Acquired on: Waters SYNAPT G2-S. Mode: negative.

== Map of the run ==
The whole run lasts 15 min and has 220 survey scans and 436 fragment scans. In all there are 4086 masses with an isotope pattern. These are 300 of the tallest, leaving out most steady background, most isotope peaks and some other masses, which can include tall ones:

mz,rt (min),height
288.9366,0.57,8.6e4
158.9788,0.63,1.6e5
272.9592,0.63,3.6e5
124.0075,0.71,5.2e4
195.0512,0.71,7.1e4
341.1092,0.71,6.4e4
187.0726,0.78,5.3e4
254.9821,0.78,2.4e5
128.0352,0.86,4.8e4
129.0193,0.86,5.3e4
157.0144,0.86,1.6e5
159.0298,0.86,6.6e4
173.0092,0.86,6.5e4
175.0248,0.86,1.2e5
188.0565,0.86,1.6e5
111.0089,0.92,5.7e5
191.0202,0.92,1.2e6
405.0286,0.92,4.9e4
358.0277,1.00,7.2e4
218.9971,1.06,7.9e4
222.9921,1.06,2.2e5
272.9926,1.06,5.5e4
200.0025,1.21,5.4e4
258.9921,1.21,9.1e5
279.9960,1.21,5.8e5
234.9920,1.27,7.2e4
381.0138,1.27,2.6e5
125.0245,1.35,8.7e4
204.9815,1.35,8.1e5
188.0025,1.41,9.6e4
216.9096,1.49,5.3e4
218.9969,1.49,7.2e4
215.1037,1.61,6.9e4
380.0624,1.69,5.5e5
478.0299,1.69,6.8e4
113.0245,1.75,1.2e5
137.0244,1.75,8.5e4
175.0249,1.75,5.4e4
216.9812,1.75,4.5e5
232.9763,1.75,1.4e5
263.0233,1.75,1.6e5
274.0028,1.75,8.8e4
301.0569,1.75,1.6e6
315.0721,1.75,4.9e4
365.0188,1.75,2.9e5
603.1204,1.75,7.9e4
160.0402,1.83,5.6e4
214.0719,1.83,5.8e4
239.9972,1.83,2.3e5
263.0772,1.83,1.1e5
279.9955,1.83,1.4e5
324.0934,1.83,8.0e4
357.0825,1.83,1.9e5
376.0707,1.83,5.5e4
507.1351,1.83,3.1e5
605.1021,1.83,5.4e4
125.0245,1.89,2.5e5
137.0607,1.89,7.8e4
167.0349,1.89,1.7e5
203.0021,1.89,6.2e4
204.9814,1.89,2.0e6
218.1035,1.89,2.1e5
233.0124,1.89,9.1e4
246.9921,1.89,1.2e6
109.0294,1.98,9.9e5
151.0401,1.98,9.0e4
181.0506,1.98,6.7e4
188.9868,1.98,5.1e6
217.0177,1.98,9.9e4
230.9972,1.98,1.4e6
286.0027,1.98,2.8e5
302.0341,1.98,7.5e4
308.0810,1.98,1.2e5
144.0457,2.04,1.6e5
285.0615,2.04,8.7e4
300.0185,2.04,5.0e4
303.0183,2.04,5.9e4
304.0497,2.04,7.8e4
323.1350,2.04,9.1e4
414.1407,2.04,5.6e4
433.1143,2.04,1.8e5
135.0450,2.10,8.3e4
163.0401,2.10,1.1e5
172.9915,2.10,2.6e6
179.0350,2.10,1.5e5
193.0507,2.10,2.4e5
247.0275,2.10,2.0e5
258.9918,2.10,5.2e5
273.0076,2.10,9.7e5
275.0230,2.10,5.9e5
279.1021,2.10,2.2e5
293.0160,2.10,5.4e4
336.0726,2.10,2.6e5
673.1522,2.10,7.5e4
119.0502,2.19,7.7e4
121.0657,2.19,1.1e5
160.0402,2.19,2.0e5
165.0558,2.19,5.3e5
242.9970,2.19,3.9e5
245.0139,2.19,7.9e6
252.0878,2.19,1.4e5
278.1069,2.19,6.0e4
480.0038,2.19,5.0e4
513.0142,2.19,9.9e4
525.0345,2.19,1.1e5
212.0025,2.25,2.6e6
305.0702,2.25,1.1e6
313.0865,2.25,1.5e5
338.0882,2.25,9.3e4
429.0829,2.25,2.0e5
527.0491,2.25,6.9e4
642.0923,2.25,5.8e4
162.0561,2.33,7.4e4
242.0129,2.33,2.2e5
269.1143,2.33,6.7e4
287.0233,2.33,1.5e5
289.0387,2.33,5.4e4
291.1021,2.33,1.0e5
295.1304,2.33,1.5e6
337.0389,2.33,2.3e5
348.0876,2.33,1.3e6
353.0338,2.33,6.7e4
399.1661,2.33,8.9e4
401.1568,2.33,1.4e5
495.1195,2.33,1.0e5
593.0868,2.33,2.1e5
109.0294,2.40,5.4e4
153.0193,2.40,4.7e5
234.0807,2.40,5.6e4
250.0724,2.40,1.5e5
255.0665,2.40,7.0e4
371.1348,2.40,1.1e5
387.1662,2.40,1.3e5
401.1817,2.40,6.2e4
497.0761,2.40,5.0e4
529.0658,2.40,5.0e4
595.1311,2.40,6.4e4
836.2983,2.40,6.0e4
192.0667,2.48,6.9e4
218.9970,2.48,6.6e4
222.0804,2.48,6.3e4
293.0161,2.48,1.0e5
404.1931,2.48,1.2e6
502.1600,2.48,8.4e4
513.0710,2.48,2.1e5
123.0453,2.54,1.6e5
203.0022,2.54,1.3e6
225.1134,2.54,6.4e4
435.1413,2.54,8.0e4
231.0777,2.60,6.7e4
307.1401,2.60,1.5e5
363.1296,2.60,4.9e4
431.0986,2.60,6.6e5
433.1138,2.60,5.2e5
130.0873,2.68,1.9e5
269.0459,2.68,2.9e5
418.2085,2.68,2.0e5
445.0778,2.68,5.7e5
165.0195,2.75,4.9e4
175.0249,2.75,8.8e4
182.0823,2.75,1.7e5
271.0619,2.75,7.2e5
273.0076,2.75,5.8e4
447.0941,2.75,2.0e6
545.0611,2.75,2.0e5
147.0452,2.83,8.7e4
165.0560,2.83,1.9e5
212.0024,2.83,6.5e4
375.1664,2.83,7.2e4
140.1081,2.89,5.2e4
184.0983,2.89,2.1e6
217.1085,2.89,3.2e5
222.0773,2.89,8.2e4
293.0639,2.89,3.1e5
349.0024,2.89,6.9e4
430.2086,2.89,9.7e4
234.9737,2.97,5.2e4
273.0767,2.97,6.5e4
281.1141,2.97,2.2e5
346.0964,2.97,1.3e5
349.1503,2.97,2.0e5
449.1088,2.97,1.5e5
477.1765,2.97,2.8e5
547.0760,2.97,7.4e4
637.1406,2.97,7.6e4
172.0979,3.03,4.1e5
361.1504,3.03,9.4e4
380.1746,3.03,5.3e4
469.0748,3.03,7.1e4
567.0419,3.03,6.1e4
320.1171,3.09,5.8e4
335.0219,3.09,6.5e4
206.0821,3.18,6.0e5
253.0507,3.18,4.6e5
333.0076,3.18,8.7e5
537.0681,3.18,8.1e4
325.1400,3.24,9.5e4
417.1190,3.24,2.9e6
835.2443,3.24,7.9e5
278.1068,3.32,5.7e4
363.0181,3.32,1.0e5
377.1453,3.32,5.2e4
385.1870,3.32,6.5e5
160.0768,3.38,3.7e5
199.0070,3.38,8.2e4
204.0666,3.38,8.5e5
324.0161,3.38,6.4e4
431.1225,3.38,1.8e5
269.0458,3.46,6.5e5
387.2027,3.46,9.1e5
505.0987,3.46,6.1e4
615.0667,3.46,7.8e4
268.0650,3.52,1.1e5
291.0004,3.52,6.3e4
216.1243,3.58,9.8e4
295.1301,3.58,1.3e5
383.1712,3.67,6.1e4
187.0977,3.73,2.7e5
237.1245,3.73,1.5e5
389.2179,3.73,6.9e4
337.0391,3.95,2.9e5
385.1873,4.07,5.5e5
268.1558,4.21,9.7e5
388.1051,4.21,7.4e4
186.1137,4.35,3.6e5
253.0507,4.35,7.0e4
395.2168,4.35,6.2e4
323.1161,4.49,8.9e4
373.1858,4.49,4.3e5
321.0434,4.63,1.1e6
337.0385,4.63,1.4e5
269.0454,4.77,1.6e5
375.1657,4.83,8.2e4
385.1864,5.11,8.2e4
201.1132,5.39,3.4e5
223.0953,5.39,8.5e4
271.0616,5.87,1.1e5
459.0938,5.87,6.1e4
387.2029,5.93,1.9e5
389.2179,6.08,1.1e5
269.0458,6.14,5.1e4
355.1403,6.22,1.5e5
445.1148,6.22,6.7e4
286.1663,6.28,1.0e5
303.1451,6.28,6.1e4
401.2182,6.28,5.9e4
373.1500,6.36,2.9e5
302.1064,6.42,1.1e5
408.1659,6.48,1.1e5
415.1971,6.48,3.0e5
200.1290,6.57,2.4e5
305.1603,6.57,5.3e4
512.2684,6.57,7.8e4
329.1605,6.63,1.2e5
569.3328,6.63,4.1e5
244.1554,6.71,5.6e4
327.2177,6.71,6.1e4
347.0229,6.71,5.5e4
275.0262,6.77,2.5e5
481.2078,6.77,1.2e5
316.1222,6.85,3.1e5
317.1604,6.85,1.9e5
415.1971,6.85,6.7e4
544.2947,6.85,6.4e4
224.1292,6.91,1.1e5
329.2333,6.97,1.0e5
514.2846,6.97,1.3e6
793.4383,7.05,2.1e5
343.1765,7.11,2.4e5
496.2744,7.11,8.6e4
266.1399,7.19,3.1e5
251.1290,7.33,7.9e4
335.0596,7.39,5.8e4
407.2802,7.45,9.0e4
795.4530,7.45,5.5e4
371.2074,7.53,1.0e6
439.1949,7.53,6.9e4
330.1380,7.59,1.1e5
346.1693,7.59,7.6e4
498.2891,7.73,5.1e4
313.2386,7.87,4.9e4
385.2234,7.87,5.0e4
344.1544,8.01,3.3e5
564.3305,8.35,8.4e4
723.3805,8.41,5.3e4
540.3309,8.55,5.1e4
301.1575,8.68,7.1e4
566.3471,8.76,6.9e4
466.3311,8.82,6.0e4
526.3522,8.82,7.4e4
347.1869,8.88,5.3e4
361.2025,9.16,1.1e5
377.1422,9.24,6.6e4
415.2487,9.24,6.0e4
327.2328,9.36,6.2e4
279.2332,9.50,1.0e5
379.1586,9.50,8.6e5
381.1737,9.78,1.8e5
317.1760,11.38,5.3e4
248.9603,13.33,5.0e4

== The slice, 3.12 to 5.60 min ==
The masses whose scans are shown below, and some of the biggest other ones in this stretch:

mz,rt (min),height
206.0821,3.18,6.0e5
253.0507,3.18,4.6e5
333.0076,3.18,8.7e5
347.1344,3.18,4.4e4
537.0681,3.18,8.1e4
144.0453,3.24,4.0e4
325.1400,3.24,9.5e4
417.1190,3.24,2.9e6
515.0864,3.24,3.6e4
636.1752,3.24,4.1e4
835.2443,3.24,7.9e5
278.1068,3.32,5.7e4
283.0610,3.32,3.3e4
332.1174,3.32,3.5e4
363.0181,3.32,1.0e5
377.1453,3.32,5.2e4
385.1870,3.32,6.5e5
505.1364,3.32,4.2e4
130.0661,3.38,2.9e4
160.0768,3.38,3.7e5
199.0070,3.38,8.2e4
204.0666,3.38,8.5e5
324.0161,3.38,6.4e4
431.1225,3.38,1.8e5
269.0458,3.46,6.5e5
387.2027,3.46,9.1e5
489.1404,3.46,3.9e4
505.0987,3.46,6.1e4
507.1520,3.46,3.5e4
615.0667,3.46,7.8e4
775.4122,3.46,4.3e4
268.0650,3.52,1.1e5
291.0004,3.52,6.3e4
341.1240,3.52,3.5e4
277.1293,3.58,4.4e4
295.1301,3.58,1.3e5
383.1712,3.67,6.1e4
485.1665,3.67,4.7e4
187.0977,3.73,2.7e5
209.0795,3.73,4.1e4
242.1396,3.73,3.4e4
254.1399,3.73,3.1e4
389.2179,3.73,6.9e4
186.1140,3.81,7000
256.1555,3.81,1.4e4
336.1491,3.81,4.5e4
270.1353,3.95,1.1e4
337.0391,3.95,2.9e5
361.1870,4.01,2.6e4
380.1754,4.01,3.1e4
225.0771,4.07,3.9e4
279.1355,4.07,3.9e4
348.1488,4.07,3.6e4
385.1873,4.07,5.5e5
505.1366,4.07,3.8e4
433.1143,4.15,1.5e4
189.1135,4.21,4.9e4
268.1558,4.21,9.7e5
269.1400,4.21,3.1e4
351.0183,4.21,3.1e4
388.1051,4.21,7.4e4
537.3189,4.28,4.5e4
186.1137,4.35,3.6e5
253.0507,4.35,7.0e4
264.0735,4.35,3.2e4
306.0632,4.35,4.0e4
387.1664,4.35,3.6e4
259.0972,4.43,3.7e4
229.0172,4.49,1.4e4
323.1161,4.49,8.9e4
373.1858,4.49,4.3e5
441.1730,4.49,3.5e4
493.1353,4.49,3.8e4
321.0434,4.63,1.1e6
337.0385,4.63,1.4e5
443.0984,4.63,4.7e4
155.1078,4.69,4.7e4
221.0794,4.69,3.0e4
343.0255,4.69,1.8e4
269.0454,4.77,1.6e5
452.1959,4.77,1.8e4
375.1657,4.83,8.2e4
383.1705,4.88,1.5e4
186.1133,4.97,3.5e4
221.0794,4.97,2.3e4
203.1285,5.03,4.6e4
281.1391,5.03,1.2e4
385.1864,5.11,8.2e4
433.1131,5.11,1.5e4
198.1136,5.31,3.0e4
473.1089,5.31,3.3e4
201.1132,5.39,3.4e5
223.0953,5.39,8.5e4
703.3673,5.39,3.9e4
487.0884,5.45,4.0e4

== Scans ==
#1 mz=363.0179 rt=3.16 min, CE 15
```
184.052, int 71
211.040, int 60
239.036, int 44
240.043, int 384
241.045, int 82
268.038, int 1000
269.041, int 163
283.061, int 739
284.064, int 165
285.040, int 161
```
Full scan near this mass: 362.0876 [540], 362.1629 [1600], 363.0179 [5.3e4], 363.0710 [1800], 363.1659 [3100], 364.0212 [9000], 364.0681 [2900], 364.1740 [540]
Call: Fragments: 285.040 C15H9O6-, 283.061 C16H11O5-, 211.040 C13H7O3-. C16H11O8S-; most likely C16H12O8S as [M-H]-. No structure assigned.

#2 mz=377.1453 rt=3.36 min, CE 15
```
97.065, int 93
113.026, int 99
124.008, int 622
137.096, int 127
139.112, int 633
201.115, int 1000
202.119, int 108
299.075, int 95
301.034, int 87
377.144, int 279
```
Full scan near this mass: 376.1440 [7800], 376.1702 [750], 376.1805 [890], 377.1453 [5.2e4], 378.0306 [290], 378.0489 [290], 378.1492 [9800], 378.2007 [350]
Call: Precursor loses C6H8O6 to 201.115. By mass alone: 113.026 C5H5O3-.

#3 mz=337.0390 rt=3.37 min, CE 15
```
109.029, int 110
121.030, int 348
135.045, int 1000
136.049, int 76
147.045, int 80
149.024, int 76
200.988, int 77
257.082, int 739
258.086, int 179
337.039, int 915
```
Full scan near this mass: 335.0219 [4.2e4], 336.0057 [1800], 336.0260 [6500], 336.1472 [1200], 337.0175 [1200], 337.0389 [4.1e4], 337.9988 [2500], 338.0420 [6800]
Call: Assigned ions: 257.082 C15H13O4-, 200.988 C7H5O5S-, 147.045 C9H7O2-, 135.045 C8H7O2-, 121.030 C7H5O2-, 109.029 C6H5O2-. C15H13O7S-; most likely C15H14O7S as [M-H]-. No structure assigned.

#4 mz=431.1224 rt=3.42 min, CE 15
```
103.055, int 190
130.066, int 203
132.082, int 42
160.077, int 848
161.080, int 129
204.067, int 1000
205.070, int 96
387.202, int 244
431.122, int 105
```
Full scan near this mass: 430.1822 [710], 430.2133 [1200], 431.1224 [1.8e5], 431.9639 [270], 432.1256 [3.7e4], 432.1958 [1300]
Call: By mass alone: 130.066 C9H8N-. Tentative formulas, best first: C19H19N4O8-, score 0.09.

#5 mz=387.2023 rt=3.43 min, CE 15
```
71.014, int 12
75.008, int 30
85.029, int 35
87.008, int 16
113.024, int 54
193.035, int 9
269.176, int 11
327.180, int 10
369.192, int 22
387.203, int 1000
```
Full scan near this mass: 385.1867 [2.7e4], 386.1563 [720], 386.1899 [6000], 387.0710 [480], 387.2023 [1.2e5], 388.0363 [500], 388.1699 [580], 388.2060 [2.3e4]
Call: Fragment formulas: 113.024 C5H5O3-, 85.029 C4H5O2-, 75.008 C2H3O3-. Ion formula C19H31O8-; adduct and structure open.

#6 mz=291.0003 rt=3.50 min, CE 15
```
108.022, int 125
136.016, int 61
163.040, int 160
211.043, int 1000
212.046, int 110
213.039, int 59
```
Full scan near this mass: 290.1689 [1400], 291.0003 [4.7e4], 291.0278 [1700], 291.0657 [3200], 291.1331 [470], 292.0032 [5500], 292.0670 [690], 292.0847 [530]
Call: Assigned product ions: 213.039 C9H9O6-, 211.043 C10H11O3S-, 163.040 C9H7O3-. C10H11O6S2-; most likely C10H12O6S2 as [M-H]-. No structure assigned. Class: Organooxygen compounds.
Possible structures for C10H12O6S2 [M-H]- (probability):
- CSCCC(=O)c1ccc(O)c(OS(=O)(=O)O)c1 (in silico): 0.14
- CSCCC(=O)c1ccc(OS(=O)(=O)O)c(O)c1 (in silico): 0.06
- not listed: 0.80

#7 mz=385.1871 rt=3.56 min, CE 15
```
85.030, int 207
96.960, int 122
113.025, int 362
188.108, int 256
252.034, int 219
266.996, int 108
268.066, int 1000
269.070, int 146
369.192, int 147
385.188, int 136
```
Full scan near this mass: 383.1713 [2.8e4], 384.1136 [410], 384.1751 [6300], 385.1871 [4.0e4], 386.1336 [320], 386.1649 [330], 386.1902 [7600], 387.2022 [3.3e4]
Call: By mass alone: 113.025 C5H5O3-, 85.030 C4H5O2-. Tentative formulas, best first: C20H25N4O4-, score 0.12.

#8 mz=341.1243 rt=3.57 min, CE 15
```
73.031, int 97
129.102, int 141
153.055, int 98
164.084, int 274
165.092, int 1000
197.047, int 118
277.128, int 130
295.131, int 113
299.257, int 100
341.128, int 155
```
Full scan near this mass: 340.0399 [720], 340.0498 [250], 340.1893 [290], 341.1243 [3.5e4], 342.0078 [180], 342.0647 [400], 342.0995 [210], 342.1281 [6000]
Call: Precursor loses C6H8O6 to 165.092. Fragments: 197.047 C9H9O5-, 165.092 C10H13O2-. Best ion formula, uncertain: C16H21O8-.
Possible structures for C16H22O8 [M-H]- (probability):
- CC(C)(C)c1cc(OC2OC(C(=O)O)C(O)C(O)C2O)ccc1O: 0.11
- CCC(=O)CC1(O)C(Oc2ccc(O)cc2)OC(CO)C(O)C1O: 0.04
- CC(C)OCc1ccc(OC2OC(C(=O)O)C(O)C(O)C2O)cc1: 0.03
- not listed: 0.82

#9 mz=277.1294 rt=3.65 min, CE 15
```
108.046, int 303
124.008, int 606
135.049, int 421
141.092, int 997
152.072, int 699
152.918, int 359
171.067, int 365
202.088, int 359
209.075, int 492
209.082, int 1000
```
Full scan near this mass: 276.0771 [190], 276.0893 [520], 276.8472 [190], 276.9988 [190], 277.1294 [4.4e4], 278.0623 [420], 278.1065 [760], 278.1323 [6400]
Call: Tentative formulas, best first: C13H17N4O3-, score 0.09.

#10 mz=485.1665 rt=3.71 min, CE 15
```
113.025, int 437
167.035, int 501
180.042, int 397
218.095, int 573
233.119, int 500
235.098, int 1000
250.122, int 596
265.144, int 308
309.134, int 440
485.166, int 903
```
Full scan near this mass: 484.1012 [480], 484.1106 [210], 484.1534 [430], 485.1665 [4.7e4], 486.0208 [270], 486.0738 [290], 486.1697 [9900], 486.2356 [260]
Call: Precursor loses C6H8O6 to 309.134. C22H29O12-; most likely C22H30O12 as [M-H]-. No structure assigned.

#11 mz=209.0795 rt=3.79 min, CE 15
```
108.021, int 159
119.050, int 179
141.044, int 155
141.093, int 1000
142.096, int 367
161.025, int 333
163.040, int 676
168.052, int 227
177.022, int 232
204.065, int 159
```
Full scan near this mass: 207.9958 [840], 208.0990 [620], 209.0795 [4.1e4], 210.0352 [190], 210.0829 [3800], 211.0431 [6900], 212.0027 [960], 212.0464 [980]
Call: Best ion formula, uncertain: C9H14NaO4-. This ion alone may not settle the call. Some main peaks are unassigned, so the spectrum may be mixed.

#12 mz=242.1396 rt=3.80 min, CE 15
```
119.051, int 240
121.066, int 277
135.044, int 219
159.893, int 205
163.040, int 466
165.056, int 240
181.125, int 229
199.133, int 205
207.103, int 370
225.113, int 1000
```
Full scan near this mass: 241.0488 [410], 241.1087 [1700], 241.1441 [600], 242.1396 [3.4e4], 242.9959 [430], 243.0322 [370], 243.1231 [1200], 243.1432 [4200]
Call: Precursor loses NH3 to 225.113, H2O + NH3 to 207.103, HNCO to 199.133. Fragments: 225.113 C12H17O4-, 207.103 C12H15O3-, 121.066 C8H9O-. Best ion formula, uncertain: C12H20NO4-.

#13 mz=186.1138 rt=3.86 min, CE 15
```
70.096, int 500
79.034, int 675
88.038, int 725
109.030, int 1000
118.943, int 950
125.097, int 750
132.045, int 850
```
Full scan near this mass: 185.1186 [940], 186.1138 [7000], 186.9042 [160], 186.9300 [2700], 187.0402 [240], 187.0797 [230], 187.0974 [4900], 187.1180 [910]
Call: Peaks explained: 125.097 C8H13O-, 109.030 C6H5O2-. Best ion formula, uncertain: C9H16NO3-. Some main peaks are unassigned, so the spectrum may be mixed.

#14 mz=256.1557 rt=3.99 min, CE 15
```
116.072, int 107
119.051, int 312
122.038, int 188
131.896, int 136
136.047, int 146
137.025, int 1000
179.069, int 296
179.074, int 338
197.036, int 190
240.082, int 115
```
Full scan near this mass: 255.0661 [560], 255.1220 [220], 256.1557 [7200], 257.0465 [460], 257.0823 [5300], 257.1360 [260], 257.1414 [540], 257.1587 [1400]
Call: By mass alone: 116.072 C5H10NO2-.

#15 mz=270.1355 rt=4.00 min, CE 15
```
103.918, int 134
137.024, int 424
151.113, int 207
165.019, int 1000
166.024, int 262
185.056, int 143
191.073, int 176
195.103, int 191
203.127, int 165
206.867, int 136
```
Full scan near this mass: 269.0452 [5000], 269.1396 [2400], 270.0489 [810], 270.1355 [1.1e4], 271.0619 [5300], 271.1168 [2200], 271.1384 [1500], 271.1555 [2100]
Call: Precursor loses C2H5NO2 to 195.103. Tentative formulas, best first: C13H20NO5-, score 0.32.

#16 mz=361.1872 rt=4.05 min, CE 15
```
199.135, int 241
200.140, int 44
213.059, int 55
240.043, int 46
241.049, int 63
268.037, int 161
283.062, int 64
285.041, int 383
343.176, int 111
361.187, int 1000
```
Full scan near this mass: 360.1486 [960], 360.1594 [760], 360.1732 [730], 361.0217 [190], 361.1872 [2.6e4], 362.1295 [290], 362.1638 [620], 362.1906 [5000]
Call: Precursor loses H2O to 343.176, C6H10O5 to 199.135.

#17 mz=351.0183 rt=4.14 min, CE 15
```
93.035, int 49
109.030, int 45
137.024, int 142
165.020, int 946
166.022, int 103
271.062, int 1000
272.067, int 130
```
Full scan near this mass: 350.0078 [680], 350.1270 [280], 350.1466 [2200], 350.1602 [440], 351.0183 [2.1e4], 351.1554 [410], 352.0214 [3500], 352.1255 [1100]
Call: Fragments: 271.062 C15H11O5-, 165.020 C8H5O4-, 137.024 C7H5O3-, 109.030 C6H5O2-, 93.035 C6H5O-. C15H11O8S-; most likely C15H12O8S as [M-H]-. No structure assigned. Class: Isoflavonoids.
Possible structures for C15H12O8S [M-H]- (probability):
- O=C1c2c(O)cc(O)cc2OCC1c1ccc(OS(=O)(=O)O)cc1 (in silico): 0.09
- O=C1c2c(O)cc(OS(=O)(=O)O)cc2OCC1c1ccc(O)cc1 (in silico): 0.05
- not listed: 0.86

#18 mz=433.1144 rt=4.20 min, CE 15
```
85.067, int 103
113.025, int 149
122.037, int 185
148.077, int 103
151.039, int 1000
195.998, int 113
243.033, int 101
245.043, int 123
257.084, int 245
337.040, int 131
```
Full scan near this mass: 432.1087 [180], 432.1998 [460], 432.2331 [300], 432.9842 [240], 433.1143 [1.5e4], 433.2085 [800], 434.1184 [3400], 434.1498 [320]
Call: Precursor loses C6H8O6 to 257.084. By mass alone: 113.025 C5H5O3-. Tentative formulas, best first: C15H22N4O9P-, score 0.17.

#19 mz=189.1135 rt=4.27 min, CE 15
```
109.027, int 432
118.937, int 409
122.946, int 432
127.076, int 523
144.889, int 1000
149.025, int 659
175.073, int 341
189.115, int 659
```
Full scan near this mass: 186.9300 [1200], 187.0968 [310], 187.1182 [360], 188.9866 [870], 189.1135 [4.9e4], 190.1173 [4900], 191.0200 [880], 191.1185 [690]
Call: Best ion formula, uncertain: C9H17O4-. This scan alone may not settle the call. Some main peaks are unassigned, so the spectrum may be mixed.

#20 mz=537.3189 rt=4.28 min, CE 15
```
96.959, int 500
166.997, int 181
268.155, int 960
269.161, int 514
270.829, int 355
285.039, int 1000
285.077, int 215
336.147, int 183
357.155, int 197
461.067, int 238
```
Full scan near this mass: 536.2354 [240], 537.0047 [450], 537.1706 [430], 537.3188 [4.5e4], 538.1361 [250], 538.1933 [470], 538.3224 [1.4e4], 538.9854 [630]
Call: Possibly a dimer of the ion at 268.155. Tentative formulas, best first: C28H45N2O8-, score 0.08.

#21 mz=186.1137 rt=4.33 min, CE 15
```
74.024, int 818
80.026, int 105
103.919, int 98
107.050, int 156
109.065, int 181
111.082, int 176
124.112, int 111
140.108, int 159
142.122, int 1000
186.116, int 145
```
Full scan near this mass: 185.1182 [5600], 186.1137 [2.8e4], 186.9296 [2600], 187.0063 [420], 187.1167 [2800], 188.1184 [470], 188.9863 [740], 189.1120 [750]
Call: Precursor loses CH2O2 to 140.108, C2H5NO2 to 111.082. Assigned product ions: 140.108 C8H14NO-, 124.112 C8H14N-, 111.082 C7H11O-, 109.065 C7H9O-, 107.050 C7H7O-, 74.024 C2H4NO2-. Ion formula C9H16NO3-; adduct and structure open.

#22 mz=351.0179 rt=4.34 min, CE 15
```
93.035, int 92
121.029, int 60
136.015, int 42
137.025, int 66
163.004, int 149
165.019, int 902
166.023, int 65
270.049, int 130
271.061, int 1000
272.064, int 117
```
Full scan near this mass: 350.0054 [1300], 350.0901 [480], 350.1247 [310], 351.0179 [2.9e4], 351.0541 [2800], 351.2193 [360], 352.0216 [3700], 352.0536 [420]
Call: C15H11O8S-; most likely C15H12O8S as [M-H]-. No structure assigned. Class: Isoflavonoids.
Possible structures for C15H12O8S [M-H]- (probability):
- O=C1c2c(O)cc(O)cc2OCC1c1ccc(OS(=O)(=O)O)cc1 (in silico): 0.09
- O=C1c2c(O)cc(OS(=O)(=O)O)cc2OCC1c1ccc(O)cc1 (in silico): 0.05
- not listed: 0.86

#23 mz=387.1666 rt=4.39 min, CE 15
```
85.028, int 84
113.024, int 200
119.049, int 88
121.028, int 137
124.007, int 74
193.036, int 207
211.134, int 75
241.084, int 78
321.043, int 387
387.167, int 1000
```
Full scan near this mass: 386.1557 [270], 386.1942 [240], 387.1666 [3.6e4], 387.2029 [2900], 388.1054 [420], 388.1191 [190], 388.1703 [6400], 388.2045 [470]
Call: Precursor loses C6H8O6 to 211.134. Best ion formula, uncertain: C18H27O9-. The call may need more than this one scan.
Possible structures for C18H28O9 [M-H]- (probability):
- CC(=O)OCC1OC(OCC=C(C)CCC=C(C)C(=O)O)C(O)C(O)C1O (in silico): 0.14
- CC(=O)OCC1OC(OCC(C)=CCCC(C)=CC(=O)O)C(O)C(O)C1O (in silico): 0.03
- not listed: 0.83

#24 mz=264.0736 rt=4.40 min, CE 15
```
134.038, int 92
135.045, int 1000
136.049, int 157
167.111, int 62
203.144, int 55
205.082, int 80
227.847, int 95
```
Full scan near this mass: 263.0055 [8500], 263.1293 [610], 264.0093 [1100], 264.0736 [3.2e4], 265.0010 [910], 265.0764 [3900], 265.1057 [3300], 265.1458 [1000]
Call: Unknown.

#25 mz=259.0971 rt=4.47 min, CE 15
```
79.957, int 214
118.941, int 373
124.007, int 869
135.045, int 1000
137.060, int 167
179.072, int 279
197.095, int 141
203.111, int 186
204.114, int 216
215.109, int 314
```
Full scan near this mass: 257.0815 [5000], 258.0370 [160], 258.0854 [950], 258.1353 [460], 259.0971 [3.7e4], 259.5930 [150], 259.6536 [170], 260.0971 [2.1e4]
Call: Precursor loses CO2 to 215.109. Assigned ions: 215.109 C14H15O2-, 179.072 C10H11O3-, 135.045 C8H7O2-. Best ion formula, uncertain: C15H15O4-. Some main peaks are unassigned, so the spectrum may be mixed.

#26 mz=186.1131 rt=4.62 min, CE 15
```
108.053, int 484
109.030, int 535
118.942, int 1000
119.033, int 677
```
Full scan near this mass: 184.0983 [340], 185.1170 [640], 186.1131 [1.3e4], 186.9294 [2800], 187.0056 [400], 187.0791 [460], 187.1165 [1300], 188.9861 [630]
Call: Best ion formula, uncertain: C9H16NO3-. Some main peaks are unassigned, so the spectrum may be mixed.

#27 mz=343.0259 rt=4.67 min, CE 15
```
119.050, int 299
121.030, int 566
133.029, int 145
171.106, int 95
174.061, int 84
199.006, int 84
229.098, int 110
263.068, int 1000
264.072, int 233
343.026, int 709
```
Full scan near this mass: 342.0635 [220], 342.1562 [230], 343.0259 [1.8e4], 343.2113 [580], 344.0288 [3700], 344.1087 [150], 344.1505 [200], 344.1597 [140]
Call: Precursor loses SO3 to 263.068. Tentatively O=S(=O)(O)Oc1ccc(C2COc3cc(O)ccc3C2)cc1 or a related isomer (C15H14O6S, [M+Na-2H]-). This ion alone may not settle the call.

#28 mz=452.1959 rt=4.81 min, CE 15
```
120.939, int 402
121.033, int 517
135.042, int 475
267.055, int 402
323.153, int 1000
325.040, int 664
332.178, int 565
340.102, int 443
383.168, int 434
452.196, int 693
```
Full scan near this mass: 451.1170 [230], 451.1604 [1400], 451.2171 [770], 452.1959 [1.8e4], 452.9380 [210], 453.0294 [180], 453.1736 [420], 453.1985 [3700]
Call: Precursor loses C5H7NO3 to 323.153.

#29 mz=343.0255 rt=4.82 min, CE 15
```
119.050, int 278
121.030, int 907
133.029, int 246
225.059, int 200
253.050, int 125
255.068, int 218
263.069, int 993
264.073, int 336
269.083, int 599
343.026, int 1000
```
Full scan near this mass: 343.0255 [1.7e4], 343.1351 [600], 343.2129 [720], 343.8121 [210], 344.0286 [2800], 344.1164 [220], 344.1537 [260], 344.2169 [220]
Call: Precursor loses SO3 to 263.069. Tentatively O=S(=O)(O)Oc1ccc(C2COc3cc(O)ccc3C2)cc1 or a related isomer (C15H14O6S, [M+Na-2H]-). This ion alone may not settle the call.

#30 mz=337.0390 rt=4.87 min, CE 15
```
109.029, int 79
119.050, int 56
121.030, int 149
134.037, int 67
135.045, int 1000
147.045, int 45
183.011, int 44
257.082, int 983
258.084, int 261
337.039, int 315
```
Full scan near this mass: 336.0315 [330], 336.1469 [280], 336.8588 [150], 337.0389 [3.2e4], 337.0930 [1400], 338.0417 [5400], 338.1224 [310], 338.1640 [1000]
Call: Fragment formulas: 257.082 C15H13O4-, 135.045 C8H7O2-, 121.030 C7H5O2-. C15H13O7S-; most likely C15H14O7S as [M-H]-. No structure assigned.

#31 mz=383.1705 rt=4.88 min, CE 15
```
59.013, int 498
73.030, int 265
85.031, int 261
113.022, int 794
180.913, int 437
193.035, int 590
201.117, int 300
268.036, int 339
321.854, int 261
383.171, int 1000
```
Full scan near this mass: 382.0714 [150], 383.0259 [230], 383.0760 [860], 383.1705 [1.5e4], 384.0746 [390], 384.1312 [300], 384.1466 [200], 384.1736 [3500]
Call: By mass alone: 85.031 C4H5O2-, 73.030 C3H5O2-, 59.013 C2H3O2-.

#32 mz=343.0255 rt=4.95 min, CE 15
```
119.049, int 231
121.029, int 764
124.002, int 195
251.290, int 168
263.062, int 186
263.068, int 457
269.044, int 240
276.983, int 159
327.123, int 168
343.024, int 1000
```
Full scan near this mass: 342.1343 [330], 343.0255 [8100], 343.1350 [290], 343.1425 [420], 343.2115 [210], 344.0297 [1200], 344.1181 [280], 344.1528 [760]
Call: Precursor loses SO3 to 263.068. Ion formula C15H12NaO6S-; adduct and structure open. This ion alone may not settle the call.

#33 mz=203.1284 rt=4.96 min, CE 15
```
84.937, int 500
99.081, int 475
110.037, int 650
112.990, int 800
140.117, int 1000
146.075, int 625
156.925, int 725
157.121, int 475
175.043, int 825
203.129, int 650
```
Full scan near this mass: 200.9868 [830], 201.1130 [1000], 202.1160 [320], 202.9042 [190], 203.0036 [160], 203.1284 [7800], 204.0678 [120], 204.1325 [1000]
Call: Best ion formula, uncertain: C10H19O4-. Some main peaks are unassigned, so the spectrum may be mixed.

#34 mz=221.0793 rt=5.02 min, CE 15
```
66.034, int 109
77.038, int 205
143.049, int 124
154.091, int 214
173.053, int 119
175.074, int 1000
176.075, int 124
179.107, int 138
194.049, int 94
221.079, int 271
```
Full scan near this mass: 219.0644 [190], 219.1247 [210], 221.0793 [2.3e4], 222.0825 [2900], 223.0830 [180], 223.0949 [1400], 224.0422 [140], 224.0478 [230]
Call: Precursor loses CH2O2 to 175.074. Tentative formulas, best first: C7H13N2O6-, score 0.14.

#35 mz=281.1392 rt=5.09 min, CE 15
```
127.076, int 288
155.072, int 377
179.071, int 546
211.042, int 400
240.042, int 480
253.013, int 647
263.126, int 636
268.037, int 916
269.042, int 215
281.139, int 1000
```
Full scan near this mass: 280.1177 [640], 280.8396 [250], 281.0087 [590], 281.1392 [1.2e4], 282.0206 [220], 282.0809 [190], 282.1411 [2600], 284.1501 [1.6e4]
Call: Peaks explained: 179.071 C10H11O3-, 155.072 C8H11O3-, 127.076 C7H11O2-. Best ion formula, uncertain: C15H21O5-. Some main peaks are unassigned, so the spectrum may be mixed.

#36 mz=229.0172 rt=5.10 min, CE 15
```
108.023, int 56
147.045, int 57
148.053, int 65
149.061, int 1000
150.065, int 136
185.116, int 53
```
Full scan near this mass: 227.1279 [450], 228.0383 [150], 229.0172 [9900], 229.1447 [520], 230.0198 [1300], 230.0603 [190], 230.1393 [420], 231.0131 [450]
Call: Precursor loses SO3 to 149.061. Tentative formulas, best first: C9H9O5S-, score 0.88. If right, neutral C9H10O5S, [M-H]-. Under C9H9O5S-: peaks explained: 149.061 C9H9O2-, 147.045 C9H7O2-.

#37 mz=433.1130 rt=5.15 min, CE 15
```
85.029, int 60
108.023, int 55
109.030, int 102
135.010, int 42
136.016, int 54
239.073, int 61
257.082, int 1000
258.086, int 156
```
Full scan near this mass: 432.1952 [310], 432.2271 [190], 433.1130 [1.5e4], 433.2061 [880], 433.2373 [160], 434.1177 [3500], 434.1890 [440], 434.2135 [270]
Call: Fragment formulas: 257.082 C15H13O4-, 239.073 C15H11O3-, 109.030 C6H5O2-, 85.029 C4H5O2-. C21H21O10-; most likely C21H22O10 as [M-H]-. No structure assigned.

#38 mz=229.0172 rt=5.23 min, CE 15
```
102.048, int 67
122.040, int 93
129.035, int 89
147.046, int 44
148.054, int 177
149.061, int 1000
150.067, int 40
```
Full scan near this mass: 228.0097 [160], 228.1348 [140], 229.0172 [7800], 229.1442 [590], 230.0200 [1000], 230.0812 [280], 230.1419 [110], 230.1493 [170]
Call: Peaks explained: 149.061 C9H9O2-, 147.046 C9H7O2-, 129.035 C9H5O-. C9H9O5S-; most likely C9H10O5S as [M-H]-. No structure assigned.
Possible structures for C9H10O5S [M-H]- (probability):
- [2-hydroxy-5-(prop-2-en-1-yl)phenyl]oxidanesulfonic acid, C=CCc1ccc(O)c(OS(=O)(=O)O)c1: 0.27
- 4-allylpyrocatechol sulfate, C=CCc1ccc(OS(=O)(=O)O)c(O)c1: 0.14
- not listed: 0.59

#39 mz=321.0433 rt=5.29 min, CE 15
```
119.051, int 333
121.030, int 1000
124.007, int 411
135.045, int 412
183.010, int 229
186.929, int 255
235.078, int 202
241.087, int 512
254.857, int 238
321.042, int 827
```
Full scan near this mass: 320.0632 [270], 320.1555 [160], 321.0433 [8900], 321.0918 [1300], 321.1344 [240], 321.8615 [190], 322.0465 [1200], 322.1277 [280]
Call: This mass peaks at the same time as that of scan 27, and together they fit one molecule, C15H14O6S, as [M+Na-2H]- there and [M-H]- here. That would make the ion C15H13O6S-.

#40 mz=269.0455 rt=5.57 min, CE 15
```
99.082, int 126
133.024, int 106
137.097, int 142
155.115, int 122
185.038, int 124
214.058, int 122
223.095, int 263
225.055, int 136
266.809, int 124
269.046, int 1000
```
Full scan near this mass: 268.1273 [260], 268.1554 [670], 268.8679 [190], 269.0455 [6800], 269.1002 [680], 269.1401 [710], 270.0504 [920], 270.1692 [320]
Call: Precursor loses CO2 to 225.055. Best ion formula, uncertain: C15H9O5-.

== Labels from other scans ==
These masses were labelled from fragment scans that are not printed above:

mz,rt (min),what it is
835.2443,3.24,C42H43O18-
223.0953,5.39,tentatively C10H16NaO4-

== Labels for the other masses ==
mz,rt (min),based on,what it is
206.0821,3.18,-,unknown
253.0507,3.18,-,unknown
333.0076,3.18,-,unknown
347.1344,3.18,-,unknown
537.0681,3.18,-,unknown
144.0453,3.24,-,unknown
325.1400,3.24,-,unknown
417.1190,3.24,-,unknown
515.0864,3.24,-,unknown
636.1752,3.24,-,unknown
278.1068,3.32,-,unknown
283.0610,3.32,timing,probably an in-source fragment of the molecule that gives 363.0181 (C16H12O8S)
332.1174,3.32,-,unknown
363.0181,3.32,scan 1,probably C16H12O8S [M-H]-
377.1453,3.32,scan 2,unknown
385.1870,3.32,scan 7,unknown
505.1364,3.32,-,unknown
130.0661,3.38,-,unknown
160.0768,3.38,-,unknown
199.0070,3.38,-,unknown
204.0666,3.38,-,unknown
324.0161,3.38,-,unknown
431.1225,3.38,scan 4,unknown
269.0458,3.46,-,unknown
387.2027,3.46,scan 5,C19H31O8-
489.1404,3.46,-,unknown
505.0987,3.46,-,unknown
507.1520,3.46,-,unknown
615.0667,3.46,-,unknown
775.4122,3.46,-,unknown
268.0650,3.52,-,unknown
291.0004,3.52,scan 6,probably C10H12O6S2 [M-H]-
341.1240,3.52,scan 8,tentatively C16H21O8-
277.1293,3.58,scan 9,unknown
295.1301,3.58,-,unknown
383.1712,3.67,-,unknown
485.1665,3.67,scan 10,probably C22H30O12 [M-H]-
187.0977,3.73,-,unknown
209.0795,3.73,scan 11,tentatively C9H14NaO4- (the spectrum may be mixed)
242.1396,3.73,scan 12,tentatively C12H20NO4-
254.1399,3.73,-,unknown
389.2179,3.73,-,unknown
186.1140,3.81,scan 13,tentatively C9H16NO3- (the spectrum may be mixed)
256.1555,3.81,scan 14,unknown
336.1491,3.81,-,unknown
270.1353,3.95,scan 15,unknown
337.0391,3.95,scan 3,probably C15H14O7S [M-H]-
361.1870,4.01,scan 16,unknown
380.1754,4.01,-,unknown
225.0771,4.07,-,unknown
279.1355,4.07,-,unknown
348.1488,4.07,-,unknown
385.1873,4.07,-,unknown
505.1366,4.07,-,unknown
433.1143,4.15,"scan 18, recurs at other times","unknown (perhaps background, or a peak's tail)"
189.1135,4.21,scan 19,tentatively C9H17O4- (the spectrum may be mixed)
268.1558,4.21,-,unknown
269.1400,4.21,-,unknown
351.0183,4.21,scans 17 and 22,probably C15H12O8S [M-H]-
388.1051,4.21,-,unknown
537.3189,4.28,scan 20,unknown
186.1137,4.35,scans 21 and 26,C9H16NO3-
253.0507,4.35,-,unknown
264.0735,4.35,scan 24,unknown
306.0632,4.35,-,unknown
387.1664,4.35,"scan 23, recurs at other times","tentatively C18H27O9- (perhaps background, or a peak's tail)"
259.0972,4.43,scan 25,tentatively C15H15O4- (the spectrum may be mixed)
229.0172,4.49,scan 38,probably C9H10O5S [M-H]-
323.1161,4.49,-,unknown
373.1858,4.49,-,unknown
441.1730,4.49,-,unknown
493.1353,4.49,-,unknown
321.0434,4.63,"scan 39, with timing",probably [M-H]- of the molecule that gives 343.0255 (tentatively O=S(=O)(O)Oc1ccc(C2COc3cc(O)ccc3C2)cc1 or an isomer)
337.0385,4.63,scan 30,probably C15H14O7S [M-H]-
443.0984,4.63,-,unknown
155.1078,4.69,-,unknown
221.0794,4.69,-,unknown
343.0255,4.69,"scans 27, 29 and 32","tentatively O=S(=O)(O)Oc1ccc(C2COc3cc(O)ccc3C2)cc1 or an isomer, C15H14O6S [M+Na-2H]-"
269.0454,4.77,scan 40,tentatively C15H9O5-
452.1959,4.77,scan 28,unknown
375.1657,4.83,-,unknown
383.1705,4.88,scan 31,unknown
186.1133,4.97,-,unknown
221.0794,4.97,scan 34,unknown
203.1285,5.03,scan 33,tentatively C10H19O4- (the spectrum may be mixed)
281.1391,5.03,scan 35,tentatively C15H21O5- (the spectrum may be mixed)
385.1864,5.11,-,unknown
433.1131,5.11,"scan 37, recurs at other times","probably C21H22O10 [M-H]- (perhaps background, or a peak's tail)"
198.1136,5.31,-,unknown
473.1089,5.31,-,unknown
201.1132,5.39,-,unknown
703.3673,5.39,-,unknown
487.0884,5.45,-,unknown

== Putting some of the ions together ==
- At 3.32 min, 2 masses probably come from one molecule, C16H12O8S: 363.0181 [M-H]- and 283.0610 fragment.
- At 4.69 min, 2 masses probably come from one molecule, tentatively O=S(=O)(O)Oc1ccc(C2COc3cc(O)ccc3C2)cc1 or an isomer (C15H14O6S): 343.0255 [M+Na-2H]- and 321.0434 [M-H]-.